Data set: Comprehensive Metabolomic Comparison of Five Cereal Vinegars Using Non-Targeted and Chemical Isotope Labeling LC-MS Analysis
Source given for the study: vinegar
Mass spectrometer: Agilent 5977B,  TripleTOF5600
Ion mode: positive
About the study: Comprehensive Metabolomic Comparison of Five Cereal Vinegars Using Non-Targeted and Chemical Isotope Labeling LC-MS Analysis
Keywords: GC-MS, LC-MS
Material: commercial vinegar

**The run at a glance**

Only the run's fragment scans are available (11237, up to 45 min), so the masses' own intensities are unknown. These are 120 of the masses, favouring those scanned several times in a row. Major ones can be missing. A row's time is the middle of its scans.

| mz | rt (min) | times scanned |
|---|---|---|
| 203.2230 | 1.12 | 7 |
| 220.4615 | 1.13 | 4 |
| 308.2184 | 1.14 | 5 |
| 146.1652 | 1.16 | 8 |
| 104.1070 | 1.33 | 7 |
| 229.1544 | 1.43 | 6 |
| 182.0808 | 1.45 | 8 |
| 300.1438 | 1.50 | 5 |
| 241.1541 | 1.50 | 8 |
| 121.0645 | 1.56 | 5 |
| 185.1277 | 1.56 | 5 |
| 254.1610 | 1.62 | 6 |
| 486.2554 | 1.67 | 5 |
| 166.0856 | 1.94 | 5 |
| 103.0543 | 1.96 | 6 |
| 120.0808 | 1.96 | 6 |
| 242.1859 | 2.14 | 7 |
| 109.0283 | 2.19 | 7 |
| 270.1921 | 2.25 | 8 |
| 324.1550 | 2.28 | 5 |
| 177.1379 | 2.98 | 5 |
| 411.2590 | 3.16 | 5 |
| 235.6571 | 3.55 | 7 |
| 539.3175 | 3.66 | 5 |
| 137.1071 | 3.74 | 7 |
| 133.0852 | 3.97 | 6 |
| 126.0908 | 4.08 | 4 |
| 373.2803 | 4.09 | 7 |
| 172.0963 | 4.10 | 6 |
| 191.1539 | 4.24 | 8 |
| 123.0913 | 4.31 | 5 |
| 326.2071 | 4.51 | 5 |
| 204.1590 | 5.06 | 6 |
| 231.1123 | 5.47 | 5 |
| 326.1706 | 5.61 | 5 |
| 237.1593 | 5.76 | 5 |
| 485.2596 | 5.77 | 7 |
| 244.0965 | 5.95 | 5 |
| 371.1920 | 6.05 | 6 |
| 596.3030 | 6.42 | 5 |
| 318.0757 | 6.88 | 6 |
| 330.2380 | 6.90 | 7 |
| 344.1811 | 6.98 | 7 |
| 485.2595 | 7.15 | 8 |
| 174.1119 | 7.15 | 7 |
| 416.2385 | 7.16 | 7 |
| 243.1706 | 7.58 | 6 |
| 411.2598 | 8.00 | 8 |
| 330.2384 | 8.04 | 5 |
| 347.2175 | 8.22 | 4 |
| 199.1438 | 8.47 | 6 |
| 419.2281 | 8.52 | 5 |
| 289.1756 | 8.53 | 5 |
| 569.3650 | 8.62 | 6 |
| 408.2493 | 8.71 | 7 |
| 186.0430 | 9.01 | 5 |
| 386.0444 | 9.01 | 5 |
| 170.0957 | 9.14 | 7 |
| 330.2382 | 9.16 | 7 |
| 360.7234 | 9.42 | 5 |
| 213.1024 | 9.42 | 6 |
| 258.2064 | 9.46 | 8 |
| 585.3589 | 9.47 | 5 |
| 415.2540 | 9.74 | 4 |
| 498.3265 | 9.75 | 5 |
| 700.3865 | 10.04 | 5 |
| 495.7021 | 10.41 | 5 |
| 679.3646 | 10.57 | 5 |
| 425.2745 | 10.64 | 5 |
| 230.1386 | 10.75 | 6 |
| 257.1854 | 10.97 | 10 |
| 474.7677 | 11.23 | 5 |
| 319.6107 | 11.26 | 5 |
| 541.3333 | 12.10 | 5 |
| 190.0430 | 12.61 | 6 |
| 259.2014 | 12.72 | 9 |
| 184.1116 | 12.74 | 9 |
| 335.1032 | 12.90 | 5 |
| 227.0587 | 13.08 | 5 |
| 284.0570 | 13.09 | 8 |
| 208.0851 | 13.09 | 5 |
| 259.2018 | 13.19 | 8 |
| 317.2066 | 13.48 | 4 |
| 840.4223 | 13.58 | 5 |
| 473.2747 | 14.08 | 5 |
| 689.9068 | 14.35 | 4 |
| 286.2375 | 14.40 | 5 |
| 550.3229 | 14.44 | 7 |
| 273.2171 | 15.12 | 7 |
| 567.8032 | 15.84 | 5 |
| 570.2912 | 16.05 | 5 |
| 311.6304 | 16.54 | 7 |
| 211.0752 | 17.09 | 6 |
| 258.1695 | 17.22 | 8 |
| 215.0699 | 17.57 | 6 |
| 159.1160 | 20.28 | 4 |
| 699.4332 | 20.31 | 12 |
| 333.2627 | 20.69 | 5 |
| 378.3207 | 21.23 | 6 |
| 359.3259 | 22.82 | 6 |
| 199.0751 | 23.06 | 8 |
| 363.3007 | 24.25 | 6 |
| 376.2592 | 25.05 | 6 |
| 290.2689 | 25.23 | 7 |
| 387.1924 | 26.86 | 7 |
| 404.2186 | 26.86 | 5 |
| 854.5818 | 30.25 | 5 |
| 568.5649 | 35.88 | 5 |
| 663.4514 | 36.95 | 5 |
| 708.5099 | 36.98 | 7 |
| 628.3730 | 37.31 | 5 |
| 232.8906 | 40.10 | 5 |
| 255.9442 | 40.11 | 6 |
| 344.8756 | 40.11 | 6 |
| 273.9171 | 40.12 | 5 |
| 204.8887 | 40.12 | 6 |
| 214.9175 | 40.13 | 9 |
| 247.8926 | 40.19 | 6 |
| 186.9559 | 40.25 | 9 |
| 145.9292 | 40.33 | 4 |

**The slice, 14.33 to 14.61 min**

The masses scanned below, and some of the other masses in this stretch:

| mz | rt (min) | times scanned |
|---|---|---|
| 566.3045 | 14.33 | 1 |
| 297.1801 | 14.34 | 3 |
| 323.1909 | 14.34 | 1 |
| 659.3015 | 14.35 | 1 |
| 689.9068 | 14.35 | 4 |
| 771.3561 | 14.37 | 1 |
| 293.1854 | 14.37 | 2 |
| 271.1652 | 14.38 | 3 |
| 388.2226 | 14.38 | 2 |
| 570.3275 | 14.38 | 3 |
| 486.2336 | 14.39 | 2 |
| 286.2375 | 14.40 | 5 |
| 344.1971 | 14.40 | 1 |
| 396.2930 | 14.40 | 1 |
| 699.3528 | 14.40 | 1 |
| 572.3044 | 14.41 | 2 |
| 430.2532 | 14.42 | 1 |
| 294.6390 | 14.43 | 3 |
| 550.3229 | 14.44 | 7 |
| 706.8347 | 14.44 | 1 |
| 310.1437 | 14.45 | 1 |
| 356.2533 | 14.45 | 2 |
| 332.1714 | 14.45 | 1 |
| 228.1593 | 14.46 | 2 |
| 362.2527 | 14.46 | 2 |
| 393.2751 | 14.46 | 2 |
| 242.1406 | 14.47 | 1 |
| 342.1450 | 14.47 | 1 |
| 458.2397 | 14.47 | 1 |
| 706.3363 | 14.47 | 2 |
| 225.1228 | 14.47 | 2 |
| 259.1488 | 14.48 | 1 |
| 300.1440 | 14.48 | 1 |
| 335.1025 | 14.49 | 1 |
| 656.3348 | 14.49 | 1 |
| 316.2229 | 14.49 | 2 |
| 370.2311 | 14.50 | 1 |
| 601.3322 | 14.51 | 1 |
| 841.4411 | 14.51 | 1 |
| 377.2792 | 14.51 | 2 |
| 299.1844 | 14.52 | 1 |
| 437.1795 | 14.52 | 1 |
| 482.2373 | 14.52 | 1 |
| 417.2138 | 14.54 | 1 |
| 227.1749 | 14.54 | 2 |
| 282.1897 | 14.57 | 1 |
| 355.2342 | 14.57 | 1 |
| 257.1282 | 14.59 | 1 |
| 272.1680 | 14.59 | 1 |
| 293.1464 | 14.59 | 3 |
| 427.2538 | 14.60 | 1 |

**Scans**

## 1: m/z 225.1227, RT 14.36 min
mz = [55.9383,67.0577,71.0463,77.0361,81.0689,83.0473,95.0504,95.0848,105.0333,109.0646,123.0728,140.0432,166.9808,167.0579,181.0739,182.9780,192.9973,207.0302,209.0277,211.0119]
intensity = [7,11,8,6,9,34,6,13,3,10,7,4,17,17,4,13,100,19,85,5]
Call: Best ion formula, uncertain: C11H17N2O3+. May be an in-source fragment. Some main peaks are unassigned, so the spectrum may be mixed.

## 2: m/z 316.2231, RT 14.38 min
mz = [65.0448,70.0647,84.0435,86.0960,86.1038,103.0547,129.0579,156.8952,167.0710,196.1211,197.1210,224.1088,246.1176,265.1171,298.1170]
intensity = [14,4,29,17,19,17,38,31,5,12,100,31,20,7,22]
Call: Small ions: 103.0547 C8H7+, 86.0960 C5H12N+.

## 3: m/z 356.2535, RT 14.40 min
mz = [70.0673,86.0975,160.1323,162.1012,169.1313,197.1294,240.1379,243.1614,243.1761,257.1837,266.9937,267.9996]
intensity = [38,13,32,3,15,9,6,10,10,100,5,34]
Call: Ion formula C18H34N3O4+; adduct and structure open. This scan alone may not settle the call.

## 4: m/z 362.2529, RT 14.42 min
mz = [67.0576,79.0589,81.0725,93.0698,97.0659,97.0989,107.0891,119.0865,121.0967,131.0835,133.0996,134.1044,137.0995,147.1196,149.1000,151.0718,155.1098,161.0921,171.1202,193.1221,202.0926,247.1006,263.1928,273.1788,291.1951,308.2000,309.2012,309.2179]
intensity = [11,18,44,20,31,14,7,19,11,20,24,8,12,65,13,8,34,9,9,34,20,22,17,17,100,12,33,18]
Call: C18H36NO6+; most likely C18H32O6 as [M+NH4]+. No structure assigned.

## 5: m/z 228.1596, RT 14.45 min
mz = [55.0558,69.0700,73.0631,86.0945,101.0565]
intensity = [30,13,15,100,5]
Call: Ion formula C12H22NO3+; adduct and structure open. Some main peaks are unassigned, so the spectrum may be mixed.

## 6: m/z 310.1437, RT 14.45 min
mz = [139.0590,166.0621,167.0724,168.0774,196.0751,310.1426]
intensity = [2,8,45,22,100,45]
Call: Ion formula C19H20NO3+; adduct and structure open. Confidence 0.98.
Annotated peaks:
  310.1426 C19H20NO3+ (precursor)
  196.0751 C13H10NO+
  167.0724 C12H9N+•

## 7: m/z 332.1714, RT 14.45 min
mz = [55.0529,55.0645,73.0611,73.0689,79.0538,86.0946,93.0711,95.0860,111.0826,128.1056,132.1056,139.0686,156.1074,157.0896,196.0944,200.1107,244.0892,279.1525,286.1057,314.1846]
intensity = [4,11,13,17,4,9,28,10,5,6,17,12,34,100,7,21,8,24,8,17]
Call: Small ions: 95.0860 C7H11+, 93.0711 C7H9+.

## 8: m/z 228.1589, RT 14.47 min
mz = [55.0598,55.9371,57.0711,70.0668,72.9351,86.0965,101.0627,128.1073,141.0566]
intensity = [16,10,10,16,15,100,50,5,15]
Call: Ion formula C12H22NO3+; adduct and structure open. This scan alone may not settle the call. Some main peaks are unassigned, so the spectrum may be mixed.

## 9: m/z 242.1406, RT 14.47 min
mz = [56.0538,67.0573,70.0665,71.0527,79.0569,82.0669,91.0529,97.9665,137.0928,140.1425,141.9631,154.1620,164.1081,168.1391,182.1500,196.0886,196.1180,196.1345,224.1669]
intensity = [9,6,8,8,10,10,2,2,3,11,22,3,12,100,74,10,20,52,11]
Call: Small ions: 168.1391 C10H18NO+, 164.1081 C10H14NO+, 140.1425 C9H18N+.

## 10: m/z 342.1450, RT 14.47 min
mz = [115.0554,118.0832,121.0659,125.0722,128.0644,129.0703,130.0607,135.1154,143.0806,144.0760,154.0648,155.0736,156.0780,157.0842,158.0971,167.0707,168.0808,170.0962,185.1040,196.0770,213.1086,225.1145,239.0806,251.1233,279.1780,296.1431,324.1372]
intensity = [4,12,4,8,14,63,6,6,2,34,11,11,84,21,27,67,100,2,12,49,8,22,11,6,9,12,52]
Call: Formula candidates: C18H20N3O4+ 0.75. If right, neutral C18H19N3O4, [M+H]+. If C18H20N3O4+: peaks explained: 239.0806 C14H11N2O2+, 196.0770 C13H10NO+, 168.0808 C12H10N+, 167.0707 C9H11O3+, 158.0971 C11H12N+, 154.0648 C11H8N+, 144.0760 C5H10N3O2+, 130.0607 C4H8N3O2+, 129.0703 C10H9+, 125.0722 C6H9N2O+. Neutral losses: H2O to 324.1372.

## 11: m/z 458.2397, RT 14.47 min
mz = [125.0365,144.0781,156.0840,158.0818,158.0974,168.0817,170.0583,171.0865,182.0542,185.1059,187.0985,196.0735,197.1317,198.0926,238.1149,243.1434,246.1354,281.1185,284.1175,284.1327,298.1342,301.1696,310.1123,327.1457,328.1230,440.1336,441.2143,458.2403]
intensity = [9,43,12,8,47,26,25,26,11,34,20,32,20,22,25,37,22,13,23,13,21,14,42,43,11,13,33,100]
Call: Neutral losses: NH3 to 441.2143. Small ions: 158.0974 C11H12N+, 158.0818 C7H12NO3+.

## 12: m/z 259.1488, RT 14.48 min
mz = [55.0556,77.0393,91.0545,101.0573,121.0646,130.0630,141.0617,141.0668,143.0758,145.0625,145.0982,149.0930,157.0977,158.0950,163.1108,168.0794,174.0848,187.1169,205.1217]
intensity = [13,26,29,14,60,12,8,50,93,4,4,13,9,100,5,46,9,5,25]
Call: Small ions: 77.0393 C6H5+.

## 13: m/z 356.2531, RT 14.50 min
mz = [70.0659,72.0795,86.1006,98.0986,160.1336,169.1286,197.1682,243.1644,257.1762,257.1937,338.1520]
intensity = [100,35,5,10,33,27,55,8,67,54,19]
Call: Best ion formula, uncertain: C18H34N3O4+.

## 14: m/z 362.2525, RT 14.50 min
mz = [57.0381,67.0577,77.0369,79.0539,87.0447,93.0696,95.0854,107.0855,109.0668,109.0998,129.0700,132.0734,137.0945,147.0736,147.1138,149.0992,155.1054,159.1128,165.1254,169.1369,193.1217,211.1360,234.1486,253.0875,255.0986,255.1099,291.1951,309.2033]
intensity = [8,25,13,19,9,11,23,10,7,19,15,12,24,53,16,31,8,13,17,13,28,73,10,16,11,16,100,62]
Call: Best ion formula, uncertain: C18H36NO6+.

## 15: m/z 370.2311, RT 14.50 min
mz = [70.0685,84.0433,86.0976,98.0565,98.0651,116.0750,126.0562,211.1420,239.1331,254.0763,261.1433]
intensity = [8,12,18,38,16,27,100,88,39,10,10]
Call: Best ion formula, uncertain: C18H32N3O5+. This scan alone may not settle the call.

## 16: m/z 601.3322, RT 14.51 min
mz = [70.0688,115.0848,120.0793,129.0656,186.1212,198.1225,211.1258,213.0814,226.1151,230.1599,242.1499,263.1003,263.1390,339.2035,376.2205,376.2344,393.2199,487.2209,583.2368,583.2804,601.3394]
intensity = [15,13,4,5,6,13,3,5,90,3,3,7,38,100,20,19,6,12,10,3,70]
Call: C30H45N6O7+; most likely C30H44N6O7 as [M+H]+. No structure assigned. Confidence 0.95. Class: Polypeptides.
Annotated peaks:
  601.3394 C30H45N6O7+ (precursor)
  487.2209 C24H31N4O7+
  376.2205 C15H30N5O6+
  339.2035 C16H27N4O4+
  263.1390 C14H19N2O3+
  226.1151 C5H16N5O5+
  198.1225 C7H14N6O+•
  129.0656 C5H9N2O2+

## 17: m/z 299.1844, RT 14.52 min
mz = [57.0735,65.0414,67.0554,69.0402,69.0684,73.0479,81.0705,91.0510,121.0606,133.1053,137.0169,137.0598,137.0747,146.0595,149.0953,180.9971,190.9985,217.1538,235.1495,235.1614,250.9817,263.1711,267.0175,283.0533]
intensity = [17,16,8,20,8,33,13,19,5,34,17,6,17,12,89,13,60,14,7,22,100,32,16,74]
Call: Small ions: 81.0705 C6H9+, 67.0554 C5H7+.

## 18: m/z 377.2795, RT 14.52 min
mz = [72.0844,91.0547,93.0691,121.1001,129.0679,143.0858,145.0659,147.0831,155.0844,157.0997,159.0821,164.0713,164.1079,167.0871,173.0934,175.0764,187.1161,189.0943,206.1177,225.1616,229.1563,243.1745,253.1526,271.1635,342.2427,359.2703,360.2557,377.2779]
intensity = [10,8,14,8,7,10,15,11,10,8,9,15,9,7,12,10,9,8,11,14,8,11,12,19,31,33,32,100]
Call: C22H37N2O3+; most likely C22H36N2O3 as [M+H]+. No structure assigned. Confidence 0.83.
Annotated peaks:
  377.2779 C22H37N2O3+ (precursor)
  360.2557 C22H34NO3+
  359.2703 C22H35N2O2+
  342.2427 C22H32NO2+
  243.1745 C17H23O+
  229.1563 C11H21N2O3+
  225.1616 C12H21N2O2+
  206.1177 C12H16NO2+
  175.0764 C11H11O2+
  173.0934 C7H13N2O3+
  164.1079 C10H14NO+
  164.0713 C9H10NO2+
  145.0659 C10H9O+
  143.0858 C11H11+
  93.0691 C7H9+
  91.0547 C7H7+

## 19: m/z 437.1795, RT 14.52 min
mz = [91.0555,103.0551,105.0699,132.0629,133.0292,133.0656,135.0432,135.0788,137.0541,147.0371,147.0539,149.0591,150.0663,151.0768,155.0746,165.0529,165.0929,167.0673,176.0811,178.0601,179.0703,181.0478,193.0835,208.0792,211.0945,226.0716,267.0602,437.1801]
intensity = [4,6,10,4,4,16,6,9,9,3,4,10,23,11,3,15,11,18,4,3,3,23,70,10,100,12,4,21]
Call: Small ions: 105.0699 C8H9+, 103.0551 C8H7+.

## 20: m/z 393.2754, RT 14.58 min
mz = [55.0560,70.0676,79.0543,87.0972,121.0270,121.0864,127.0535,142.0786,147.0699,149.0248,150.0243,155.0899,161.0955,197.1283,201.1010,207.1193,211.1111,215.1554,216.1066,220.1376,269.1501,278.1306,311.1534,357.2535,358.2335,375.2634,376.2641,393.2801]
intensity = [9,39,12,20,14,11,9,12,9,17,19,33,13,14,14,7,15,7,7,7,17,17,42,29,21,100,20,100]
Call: Small ions: 121.0864 C5H13O3+, 79.0543 C6H7+.

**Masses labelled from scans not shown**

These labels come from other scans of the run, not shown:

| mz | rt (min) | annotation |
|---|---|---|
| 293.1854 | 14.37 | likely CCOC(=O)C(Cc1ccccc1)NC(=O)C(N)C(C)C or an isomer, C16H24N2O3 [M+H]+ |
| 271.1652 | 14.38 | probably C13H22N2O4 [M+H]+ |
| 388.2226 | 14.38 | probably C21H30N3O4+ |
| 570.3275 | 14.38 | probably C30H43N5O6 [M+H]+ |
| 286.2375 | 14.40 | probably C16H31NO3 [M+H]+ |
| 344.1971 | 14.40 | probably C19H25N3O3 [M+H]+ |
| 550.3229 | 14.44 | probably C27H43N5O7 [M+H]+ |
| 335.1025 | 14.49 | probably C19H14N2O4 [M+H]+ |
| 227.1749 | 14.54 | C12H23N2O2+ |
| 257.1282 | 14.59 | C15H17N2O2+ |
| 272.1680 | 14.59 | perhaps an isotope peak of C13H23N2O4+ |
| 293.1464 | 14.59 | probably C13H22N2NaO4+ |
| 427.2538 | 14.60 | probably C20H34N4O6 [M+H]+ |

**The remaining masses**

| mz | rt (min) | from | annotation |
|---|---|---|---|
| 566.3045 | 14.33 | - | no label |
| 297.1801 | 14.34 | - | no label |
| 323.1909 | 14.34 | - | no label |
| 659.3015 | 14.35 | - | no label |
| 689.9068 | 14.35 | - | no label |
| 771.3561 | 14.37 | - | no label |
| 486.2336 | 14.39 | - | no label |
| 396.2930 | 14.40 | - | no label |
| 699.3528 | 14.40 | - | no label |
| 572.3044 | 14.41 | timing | probably [M+Na]+ of the molecule that gives 550.3229 (C27H43N5O7) |
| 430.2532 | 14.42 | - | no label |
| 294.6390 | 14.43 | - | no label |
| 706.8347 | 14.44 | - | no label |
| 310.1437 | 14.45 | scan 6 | C19H20NO3+ |
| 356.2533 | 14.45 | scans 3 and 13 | probably C18H34N3O4+ |
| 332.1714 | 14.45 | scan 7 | no label |
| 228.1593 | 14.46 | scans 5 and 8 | probably C12H22NO3+ (the spectrum may be mixed) |
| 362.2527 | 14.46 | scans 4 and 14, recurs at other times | probably C18H32O6 [M+NH4]+ (perhaps background, or a peak's tail) |
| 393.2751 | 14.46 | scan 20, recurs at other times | no label (perhaps background, or a peak's tail) |
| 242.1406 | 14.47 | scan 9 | no label |
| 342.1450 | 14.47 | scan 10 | no label |
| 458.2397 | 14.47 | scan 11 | no label |
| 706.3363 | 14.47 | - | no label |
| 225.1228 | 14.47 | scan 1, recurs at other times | tentatively C11H17N2O3+ (the spectrum may be mixed) (perhaps background, or a peak's tail) |
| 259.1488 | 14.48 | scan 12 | no label |
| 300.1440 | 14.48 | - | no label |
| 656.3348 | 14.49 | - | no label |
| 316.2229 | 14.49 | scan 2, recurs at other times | no label (perhaps background, or a peak's tail) |
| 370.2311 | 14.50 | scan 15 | tentatively C18H32N3O5+ |
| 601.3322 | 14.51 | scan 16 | probably C30H44N6O7 [M+H]+ |
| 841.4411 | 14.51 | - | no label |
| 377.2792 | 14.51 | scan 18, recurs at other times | probably C22H36N2O3 [M+H]+ (perhaps background, or a peak's tail) |
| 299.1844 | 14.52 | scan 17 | no label |
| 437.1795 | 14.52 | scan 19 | no label |
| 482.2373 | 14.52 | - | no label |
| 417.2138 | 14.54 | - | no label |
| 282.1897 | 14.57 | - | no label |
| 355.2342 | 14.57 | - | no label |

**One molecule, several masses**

- At 14.44 min, 2 masses probably come from one molecule, C27H43N5O7: 550.3229 [M+H]+ and 572.3044 [M+Na]+.